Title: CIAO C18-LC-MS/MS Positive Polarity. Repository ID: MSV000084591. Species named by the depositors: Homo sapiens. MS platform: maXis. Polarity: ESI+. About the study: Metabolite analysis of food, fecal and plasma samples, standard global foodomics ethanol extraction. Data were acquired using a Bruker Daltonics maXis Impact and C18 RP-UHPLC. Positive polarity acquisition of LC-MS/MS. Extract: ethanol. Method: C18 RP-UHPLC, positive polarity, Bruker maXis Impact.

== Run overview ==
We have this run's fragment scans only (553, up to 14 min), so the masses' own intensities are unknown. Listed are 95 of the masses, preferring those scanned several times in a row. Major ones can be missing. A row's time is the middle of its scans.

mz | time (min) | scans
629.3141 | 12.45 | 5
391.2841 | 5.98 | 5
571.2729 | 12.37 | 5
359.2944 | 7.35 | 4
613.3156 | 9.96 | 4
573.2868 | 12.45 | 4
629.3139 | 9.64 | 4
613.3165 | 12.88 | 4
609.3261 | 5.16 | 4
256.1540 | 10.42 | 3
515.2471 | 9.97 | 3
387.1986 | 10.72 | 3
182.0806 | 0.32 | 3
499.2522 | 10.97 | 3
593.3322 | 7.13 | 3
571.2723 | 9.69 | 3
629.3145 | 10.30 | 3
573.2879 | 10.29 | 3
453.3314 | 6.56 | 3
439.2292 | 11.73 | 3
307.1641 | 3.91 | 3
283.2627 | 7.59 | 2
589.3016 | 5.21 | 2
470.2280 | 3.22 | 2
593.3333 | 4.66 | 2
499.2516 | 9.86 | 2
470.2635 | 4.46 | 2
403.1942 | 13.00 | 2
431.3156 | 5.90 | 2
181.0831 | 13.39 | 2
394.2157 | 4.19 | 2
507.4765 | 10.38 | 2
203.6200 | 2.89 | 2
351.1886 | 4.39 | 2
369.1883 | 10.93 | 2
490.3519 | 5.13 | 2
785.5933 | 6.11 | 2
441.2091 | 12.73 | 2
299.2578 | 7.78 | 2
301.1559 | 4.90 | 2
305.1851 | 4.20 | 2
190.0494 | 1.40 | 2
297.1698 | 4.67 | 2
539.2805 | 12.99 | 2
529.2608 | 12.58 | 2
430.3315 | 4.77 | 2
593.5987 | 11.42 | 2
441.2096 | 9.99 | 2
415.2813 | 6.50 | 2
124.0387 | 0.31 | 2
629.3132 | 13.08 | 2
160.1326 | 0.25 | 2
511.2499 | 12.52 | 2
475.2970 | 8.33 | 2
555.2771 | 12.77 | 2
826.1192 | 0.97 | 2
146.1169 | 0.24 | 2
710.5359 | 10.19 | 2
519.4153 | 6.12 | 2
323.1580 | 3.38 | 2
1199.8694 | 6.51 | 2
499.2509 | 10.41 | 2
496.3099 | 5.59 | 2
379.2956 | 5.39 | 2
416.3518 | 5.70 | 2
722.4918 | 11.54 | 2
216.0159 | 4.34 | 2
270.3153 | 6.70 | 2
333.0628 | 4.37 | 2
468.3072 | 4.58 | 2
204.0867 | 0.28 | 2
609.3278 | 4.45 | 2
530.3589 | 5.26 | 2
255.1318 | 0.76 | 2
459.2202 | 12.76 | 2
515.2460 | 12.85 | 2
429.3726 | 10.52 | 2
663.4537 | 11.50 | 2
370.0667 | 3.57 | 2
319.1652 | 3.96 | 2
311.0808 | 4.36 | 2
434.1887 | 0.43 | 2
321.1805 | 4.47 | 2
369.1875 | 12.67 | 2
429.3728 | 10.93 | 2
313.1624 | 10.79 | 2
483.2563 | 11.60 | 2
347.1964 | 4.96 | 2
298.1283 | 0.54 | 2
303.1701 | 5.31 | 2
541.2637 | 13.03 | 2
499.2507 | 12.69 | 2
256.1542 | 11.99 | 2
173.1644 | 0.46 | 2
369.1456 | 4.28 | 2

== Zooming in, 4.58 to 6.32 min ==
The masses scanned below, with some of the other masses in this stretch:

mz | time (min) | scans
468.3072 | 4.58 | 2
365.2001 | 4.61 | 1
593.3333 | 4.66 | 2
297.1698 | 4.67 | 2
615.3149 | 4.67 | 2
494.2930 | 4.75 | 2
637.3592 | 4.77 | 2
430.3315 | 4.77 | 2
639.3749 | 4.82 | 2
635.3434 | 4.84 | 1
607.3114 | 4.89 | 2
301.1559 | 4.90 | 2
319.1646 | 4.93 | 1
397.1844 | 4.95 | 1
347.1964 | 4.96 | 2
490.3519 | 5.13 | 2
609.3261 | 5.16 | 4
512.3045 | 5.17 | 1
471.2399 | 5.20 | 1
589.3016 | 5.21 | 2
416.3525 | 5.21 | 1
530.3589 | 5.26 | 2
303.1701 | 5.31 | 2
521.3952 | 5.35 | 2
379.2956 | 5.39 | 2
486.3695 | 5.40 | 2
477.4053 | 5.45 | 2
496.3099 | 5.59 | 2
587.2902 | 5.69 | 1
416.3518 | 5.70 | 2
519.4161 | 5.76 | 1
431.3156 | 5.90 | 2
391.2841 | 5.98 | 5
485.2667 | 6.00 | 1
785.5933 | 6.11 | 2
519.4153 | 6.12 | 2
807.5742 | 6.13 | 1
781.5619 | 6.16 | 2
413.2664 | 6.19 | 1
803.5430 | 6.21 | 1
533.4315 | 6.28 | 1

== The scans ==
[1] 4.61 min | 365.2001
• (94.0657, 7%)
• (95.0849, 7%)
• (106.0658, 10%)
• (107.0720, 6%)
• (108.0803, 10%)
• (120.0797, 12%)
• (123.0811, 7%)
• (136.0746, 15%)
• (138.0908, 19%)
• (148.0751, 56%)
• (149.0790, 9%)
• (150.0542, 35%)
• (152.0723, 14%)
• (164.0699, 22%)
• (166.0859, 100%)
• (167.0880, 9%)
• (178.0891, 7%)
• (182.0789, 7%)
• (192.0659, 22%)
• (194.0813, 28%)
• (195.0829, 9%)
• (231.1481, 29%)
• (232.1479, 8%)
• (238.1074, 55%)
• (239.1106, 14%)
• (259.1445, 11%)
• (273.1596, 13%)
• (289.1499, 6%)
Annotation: Low-mass fragments fit 166.0859 C9H12NO2+, 138.0908 C8H12NO+, 120.0797 C8H10N+, 108.0803 C7H10N+, 95.0849 C7H11+. No formula scored well. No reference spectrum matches.

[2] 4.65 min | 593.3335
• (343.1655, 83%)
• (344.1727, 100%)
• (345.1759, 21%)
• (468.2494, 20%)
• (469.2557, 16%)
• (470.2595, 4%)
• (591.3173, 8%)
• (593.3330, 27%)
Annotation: C33H45N4O6+; most likely C33H44N4O6 as [M+H]+. No structure assigned.
Assigned peaks:
  343.1655 = C22H21N3O+•
  344.1727 = C22H22N3O+
  468.2494 = C31H34NO3+
  469.2557 = C28H37O6+
  593.3330 = precursor
Chance of each structure for C33H44N4O6 [M+H]+:
  CCC1=C(C)C(=O)NC1CC1=NC(=Cc2[nH]c(CC3NC(=O)C(CC)C3C)c(C)c2CCC(=O)O)C(CCC(=O)O)=C1C (in silico) 12%
  CCC=C(C)C(Cc1[nH]c(C=C2N=C(CC3NC(=O)C(C)=C3CC)C(C)=C2CCC(=O)O)c(CCC(=O)O)c1C)NC=O 4%
  not listed 84%

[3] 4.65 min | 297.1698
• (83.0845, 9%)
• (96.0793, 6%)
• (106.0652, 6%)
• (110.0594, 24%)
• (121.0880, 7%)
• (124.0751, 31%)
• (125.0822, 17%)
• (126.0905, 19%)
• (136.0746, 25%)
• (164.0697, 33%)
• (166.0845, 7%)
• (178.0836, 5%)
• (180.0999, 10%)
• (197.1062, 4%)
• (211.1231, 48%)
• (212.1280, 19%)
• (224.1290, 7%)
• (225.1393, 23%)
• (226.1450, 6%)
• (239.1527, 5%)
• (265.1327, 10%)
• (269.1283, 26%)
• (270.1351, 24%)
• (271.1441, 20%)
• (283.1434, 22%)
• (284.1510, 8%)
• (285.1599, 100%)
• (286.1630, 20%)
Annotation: Low-mass fragments fit 124.0751 C7H10NO+, 110.0594 C6H8NO+, 106.0652 C7H8N+, 83.0845 C6H11+. No formula scored well. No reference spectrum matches.

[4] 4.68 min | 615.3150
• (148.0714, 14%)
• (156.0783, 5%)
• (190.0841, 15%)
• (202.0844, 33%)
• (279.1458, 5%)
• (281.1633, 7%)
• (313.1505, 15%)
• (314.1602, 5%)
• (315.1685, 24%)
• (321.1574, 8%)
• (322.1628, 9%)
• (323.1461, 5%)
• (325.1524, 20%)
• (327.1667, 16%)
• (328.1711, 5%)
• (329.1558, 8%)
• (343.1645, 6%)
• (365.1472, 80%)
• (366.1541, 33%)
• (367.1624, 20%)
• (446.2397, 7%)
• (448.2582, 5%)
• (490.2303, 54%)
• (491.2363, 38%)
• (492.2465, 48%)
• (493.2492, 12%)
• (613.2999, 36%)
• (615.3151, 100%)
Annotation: Comes out with scan 2, and the two masses fit one molecule, C33H44N4O6, as [M+H]+ there and [M+Na]+ here. Tentatively Urobilinogen, CCC1=C(C)C(Cc2[nH]c(Cc3[nH]c(CC4NC(=O)C(C)=C4CC)c(C)c3CCC(=O)O)c(CCC(=O)O)c2C)NC1=O (C33H44N4O6, [M+Na]+). Class: Tetrapyrroles and derivatives.
Assigned peaks:
  148.0714 = C4H10N3O3+
  156.0783 = C9H11NNa+
  190.0841 = C9H10N4O+•
  202.0844 = C12H12NO2+
  279.1458 = C16H20N2NaO+
  281.1633 = C18H21N2O+
  314.1602 = C19H21N3Na+
  315.1685 = C18H23N2O3+
  321.1574 = C20H21N2O2+
  322.1628 = C17H24NO5+
  325.1524 = C19H21N2O3+
  327.1667 = C17H24N2NaO3+
  329.1558 = C15H22N4NaO3+
  365.1472 = C21H21N2O4+
  366.1541 = C22H21N3NaO+
  615.3151 = precursor
Chance of each structure for C33H44N4O6 [M+Na]+:
  Urobilinogen, CCC1=C(C)C(Cc2[nH]c(Cc3[nH]c(CC4NC(=O)C(C)=C4CC)c(C)c3CCC(=O)O)c(CCC(=O)O)c2C)NC1=O 60%
  CCC1=C(C)C(Cc2[nH]c(Cc3[nH]c(CC4NC(=O)C(CC)=C4C)c(C)c3CCC(=O)O)c(CCC(=O)O)c2C)NC1=O 5%
  not listed 35%

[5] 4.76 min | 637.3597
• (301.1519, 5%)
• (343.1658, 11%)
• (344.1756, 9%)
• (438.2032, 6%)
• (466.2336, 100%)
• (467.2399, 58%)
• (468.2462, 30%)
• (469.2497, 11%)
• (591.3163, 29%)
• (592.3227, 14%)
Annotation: Tentative composition C35H49N4O7+.
Assigned peaks:
  301.1519 = C17H21N2O3+
  343.1658 = C22H21N3O+•
  466.2336 = C28H34O6+•
  467.2399 = C28H35O6+
  468.2462 = C26H34N3O5+
  591.3163 = C33H43N4O6+

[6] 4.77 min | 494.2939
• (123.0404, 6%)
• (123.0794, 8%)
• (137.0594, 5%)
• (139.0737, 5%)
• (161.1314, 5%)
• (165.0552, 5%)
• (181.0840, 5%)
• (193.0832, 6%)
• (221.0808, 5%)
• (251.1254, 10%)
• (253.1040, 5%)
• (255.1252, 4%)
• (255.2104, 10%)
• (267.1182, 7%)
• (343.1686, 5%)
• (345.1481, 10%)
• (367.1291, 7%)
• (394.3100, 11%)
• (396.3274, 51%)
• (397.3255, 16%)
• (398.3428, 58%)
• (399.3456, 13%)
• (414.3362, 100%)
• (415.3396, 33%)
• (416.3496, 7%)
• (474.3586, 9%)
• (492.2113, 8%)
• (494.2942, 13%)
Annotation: Tentative composition C27H44NO5S+.

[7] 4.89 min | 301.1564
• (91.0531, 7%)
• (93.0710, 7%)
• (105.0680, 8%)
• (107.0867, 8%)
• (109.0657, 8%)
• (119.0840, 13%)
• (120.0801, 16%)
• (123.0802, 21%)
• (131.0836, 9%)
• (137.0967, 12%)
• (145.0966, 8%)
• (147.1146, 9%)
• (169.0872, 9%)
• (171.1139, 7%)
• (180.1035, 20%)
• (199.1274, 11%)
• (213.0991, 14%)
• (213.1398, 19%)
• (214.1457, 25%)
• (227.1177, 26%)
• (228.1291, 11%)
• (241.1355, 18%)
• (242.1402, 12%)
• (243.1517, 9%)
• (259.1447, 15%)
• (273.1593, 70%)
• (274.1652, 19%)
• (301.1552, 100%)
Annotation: Neutral losses: CO to 273.1593, C2H2O to 259.1447, C2H4O2 to 241.1355. Low-mass fragments fit 145.0966 C6H13N2O2+, 120.0801 C8H10N+, 91.0531 C7H7+. Commonly read as 120.0801 (phenylalanine immonium), though other structures fit. No formula scored well. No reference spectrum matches.

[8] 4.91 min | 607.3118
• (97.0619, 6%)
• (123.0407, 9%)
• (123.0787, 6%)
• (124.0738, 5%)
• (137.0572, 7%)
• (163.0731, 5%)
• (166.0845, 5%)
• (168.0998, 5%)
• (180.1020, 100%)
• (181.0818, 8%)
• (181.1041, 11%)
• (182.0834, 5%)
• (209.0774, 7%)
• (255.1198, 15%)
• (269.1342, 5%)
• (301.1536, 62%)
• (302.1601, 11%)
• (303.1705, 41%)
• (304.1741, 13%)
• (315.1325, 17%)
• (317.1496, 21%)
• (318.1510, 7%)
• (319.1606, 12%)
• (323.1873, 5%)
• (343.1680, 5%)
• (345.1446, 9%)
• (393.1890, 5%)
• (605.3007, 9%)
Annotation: Tentative composition C33H43N4O7+. Class: Tetrapyrroles and derivatives.
Assigned peaks:
  166.0845 = C9H12NO2+
  269.1342 = C9H21N2O7+
  301.1536 = C17H21N2O3+
  302.1601 = C17H22N2O3+•
  303.1705 = C20H21N3+•
  315.1325 = C17H19N2O4+
  317.1496 = C20H19N3O+•
  319.1606 = C12H23N4O6+
  343.1680 = C24H23O2+

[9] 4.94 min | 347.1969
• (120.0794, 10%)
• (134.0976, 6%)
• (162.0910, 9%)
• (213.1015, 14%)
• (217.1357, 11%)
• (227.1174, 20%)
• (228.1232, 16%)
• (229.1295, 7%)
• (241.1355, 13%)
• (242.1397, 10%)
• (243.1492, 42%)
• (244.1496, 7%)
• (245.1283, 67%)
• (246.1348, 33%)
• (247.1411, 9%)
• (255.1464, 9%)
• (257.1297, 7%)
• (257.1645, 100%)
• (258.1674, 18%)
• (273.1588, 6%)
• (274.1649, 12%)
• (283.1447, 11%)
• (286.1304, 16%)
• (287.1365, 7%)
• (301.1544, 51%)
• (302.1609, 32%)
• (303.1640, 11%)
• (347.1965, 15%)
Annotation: C19H27N2O4+; most likely C19H26N2O4 as [M+H]+. No structure assigned.
Assigned peaks:
  120.0794 = C8H10N+
  162.0910 = C10H12NO+
  213.1015 = C13H13N2O+
  227.1174 = C14H15N2O+
  245.1283 = C14H17N2O2+
  246.1348 = C14H18N2O2+•
  257.1645 = C16H21N2O+
  273.1588 = C16H21N2O2+
  274.1649 = C16H22N2O2+•
  286.1304 = C16H18N2O3+•
  301.1544 = C17H21N2O3+
  302.1609 = C17H22N2O3+•
  347.1965 = precursor

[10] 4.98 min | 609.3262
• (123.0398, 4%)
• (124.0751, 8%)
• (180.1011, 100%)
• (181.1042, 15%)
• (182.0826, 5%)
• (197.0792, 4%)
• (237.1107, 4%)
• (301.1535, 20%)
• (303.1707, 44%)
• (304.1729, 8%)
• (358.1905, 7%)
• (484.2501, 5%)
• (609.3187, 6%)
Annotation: C33H45N4O7+; most likely C33H44N4O7 as [M+H]+. No structure assigned.
Assigned peaks:
  124.0751 = C7H10NO+
  180.1011 = C10H14NO2+
  237.1107 = C13H17O4+
  301.1535 = C17H21N2O3+
  303.1707 = C20H21N3+•
  358.1905 = C23H24N3O+
  609.3187 = precursor

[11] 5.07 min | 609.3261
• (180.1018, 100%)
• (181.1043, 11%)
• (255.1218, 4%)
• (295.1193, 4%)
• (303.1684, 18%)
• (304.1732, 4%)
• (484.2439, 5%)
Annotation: C33H45N4O7+; most likely C33H44N4O7 as [M+H]+. No structure assigned.
Assigned peaks:
  180.1018 = C10H14NO2+
  303.1684 = C17H23N2O3+

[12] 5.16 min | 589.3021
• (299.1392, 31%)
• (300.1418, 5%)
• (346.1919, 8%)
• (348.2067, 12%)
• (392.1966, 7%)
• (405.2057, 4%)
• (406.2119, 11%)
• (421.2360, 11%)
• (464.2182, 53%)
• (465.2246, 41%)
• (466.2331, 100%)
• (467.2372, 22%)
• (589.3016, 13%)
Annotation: C33H41N4O6+; most likely C33H40N4O6 as [M+H]+. No structure assigned. Class: Tetrapyrroles and derivatives.
Assigned peaks:
  299.1392 = C20H17N3+•
  405.2057 = C26H29O4+
  464.2182 = C31H30NO3+
  465.2246 = C28H33O6+
  589.3016 = precursor
Chance of each structure for C33H40N4O6 [M+H]+:
  CC=C1C(=CC2=NC(=Cc3[nH]c(CC4NC(=O)C(CC)=C4C)c(C)c3CCC(=O)O)C(CCC(=O)O)=C2C)NC(=O)C1C (in silico) 13%
  not listed 87%

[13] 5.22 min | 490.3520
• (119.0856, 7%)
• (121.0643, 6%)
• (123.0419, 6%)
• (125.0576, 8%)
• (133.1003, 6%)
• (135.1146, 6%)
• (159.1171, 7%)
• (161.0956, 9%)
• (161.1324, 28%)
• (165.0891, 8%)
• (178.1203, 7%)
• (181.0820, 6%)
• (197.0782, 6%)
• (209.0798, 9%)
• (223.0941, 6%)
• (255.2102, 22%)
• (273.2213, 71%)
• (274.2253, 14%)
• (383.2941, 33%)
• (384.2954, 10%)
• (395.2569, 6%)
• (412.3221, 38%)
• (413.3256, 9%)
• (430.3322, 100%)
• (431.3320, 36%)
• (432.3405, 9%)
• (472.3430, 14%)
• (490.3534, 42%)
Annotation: Ion formula C29H48NO5+; adduct and structure open. This scan alone may not settle the call.

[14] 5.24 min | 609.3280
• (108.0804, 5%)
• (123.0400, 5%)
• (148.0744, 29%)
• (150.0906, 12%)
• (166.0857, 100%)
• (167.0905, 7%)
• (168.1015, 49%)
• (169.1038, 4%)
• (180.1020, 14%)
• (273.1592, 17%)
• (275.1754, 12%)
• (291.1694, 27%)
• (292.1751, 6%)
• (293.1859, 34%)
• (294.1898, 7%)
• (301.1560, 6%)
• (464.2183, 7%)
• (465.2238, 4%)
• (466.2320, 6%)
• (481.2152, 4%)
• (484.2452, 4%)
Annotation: C33H45N4O7+; most likely C33H44N4O7 as [M+H]+. No structure assigned.
Assigned peaks:
  108.0804 = C7H10N+
  148.0744 = C9H10NO+
  150.0906 = C9H12NO+
  166.0857 = C9H12NO2+
  168.1015 = C9H14NO2+
  180.1020 = C10H14NO2+
  273.1592 = C16H21N2O2+
  291.1694 = C16H23N2O3+
  293.1859 = C16H25N2O3+
  464.2183 = C31H30NO3+
  465.2238 = C28H33O6+
  466.2320 = C26H32N3O5+
  484.2452 = C31H34NO4+
Chance of each structure for C33H44N4O7 [M+H]+:
  CCC1=C(C)C(Cc2[nH]c(Cc3[nH]c(CC4NC(=O)C(C)=C4CCO)c(C)c3CCC(=O)O)c(CCC(=O)O)c2C)NC1=O 10%
  not listed 90%

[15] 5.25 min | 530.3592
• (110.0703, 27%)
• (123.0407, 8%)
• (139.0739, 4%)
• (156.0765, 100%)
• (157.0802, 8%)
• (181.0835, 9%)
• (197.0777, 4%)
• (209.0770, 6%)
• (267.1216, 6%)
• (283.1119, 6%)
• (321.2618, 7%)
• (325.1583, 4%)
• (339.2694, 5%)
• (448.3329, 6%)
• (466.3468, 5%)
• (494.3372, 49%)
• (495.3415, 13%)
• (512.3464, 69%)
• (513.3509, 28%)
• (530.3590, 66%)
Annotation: [M+H]+ of C30H47N3O5; a weak lead is His-CDCA, CC(CCC(=O)NC(Cc1cnc[nH]1)C(=O)O)C1CCC2C3C(O)CC4CC(O)CCC4(C)C3CCC12C or something close to it. Class: Steroids and steroid derivatives.
Assigned peaks:
  110.0703 = C5H8N3+
  139.0739 = C8H11O2+
  156.0765 = C6H10N3O2+
  267.1216 = C14H19O5+
  321.2618 = C17H37O5+
  494.3372 = C30H44N3O3+
  512.3464 = C30H46N3O4+
  530.3590 = precursor

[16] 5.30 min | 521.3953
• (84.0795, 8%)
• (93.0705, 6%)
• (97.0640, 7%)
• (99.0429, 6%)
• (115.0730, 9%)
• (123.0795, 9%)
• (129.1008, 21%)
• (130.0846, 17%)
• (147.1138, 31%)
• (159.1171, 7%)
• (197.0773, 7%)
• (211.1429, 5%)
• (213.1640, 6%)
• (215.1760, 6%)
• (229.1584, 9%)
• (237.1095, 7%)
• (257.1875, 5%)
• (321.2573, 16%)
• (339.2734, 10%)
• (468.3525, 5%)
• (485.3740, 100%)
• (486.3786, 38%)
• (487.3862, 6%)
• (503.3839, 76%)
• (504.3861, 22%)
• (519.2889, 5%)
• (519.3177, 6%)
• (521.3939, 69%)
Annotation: Ion formula C30H53N2O5+; adduct and structure open. This scan alone may not settle the call.

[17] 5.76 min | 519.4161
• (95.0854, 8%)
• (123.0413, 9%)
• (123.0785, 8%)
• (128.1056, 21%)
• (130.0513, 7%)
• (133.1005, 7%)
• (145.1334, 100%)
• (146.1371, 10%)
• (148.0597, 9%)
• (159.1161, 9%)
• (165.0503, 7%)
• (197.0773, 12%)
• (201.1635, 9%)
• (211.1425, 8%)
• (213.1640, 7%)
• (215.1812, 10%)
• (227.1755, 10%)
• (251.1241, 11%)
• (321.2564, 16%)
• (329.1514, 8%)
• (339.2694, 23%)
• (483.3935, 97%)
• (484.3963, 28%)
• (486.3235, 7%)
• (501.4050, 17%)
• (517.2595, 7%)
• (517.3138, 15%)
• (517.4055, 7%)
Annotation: C31H55N2O4+; most likely C31H54N2O4 as [M+H]+. No structure assigned. Class: Steroids and steroid derivatives.
Assigned peaks:
  95.0854 = C7H11+
  128.1056 = C7H14NO+
  133.1005 = C10H13+
  145.1334 = C7H17N2O+
  148.0597 = C5H10NO4+
  159.1161 = C12H15+
  201.1635 = C15H21+
  211.1425 = C11H19N2O2+
  483.3935 = C31H51N2O2+
Chance of each structure for C31H54N2O4 [M+H]+:
  CC(=O)NCCCCCNC(=O)CCC(C)C1CCC2C3CCC4CC(O)CCC4(C)C3CC(O)C12C (in silico) 12%
  CC(=O)NCCCCCNC(=O)CCC(C)C1CCC2C3CC(O)C4CC(O)CCC4(C)C3CCC12C (in silico) 6%
  not listed 82%

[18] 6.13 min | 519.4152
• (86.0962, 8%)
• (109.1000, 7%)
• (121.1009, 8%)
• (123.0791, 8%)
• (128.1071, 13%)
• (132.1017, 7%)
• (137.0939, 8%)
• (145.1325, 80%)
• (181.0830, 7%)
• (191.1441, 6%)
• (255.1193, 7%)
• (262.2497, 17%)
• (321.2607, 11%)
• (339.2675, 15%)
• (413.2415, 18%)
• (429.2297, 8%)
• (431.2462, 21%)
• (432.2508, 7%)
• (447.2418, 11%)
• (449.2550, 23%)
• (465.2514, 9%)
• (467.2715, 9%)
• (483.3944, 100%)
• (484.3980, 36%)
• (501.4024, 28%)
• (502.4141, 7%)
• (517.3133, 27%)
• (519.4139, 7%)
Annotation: C31H55N2O4+; most likely C31H54N2O4 as [M+H]+. No structure assigned.

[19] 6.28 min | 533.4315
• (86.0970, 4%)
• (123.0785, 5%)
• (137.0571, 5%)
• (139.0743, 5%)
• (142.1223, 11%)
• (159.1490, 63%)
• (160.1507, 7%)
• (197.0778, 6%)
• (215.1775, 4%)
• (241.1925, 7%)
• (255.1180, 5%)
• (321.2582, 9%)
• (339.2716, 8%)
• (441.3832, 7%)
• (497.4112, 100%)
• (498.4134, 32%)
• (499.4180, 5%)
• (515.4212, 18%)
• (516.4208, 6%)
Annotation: Low-mass fragments fit 159.1490 C8H19N2O+, 142.1223 C8H16NO+. No formula scored well. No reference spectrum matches.

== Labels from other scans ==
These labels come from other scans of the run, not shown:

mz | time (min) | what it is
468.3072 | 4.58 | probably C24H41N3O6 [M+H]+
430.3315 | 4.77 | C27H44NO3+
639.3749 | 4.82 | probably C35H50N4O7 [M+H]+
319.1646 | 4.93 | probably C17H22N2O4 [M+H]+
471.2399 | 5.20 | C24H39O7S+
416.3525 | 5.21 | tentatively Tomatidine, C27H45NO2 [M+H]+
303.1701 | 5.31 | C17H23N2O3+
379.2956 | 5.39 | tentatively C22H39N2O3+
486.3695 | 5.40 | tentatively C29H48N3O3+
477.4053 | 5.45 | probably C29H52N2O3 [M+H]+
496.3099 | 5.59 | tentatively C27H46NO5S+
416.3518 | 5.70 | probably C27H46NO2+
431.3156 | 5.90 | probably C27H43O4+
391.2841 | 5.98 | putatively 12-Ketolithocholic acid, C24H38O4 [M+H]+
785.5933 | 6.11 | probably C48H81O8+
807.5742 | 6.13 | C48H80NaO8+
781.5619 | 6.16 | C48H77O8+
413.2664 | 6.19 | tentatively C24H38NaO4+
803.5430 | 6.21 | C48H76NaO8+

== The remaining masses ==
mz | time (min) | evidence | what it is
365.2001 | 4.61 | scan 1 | unknown
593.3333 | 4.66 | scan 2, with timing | probably [M+H]+ of the molecule that gives 615.3149 (tentatively Urobilinogen)
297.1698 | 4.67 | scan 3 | unknown
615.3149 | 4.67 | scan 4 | tentatively Urobilinogen, C33H44N4O6 [M+Na]+
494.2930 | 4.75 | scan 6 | tentatively C27H44NO5S+
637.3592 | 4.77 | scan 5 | tentatively C35H49N4O7+
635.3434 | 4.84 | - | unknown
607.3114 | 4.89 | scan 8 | tentatively C33H43N4O7+
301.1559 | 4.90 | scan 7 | unknown
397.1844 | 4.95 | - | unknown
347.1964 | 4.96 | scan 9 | probably C19H26N2O4 [M+H]+
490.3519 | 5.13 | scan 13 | probably C29H48NO5+
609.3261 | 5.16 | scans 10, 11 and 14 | probably C33H44N4O7 [M+H]+
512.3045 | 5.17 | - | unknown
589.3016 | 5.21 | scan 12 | probably C33H40N4O6 [M+H]+
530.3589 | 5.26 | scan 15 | tentatively His-CDCA or an isomer, C30H47N3O5 [M+H]+
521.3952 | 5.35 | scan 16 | probably C30H53N2O5+
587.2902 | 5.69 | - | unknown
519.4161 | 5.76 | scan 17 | probably C31H54N2O4 [M+H]+
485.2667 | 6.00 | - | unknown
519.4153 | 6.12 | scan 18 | probably C31H54N2O4 [M+H]+
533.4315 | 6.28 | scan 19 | unknown

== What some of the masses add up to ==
- At 4.67 min, 2 masses probably come from one molecule, tentatively Urobilinogen (C33H44N4O6): 615.3149 [M+Na]+ and 593.3333 [M+H]+.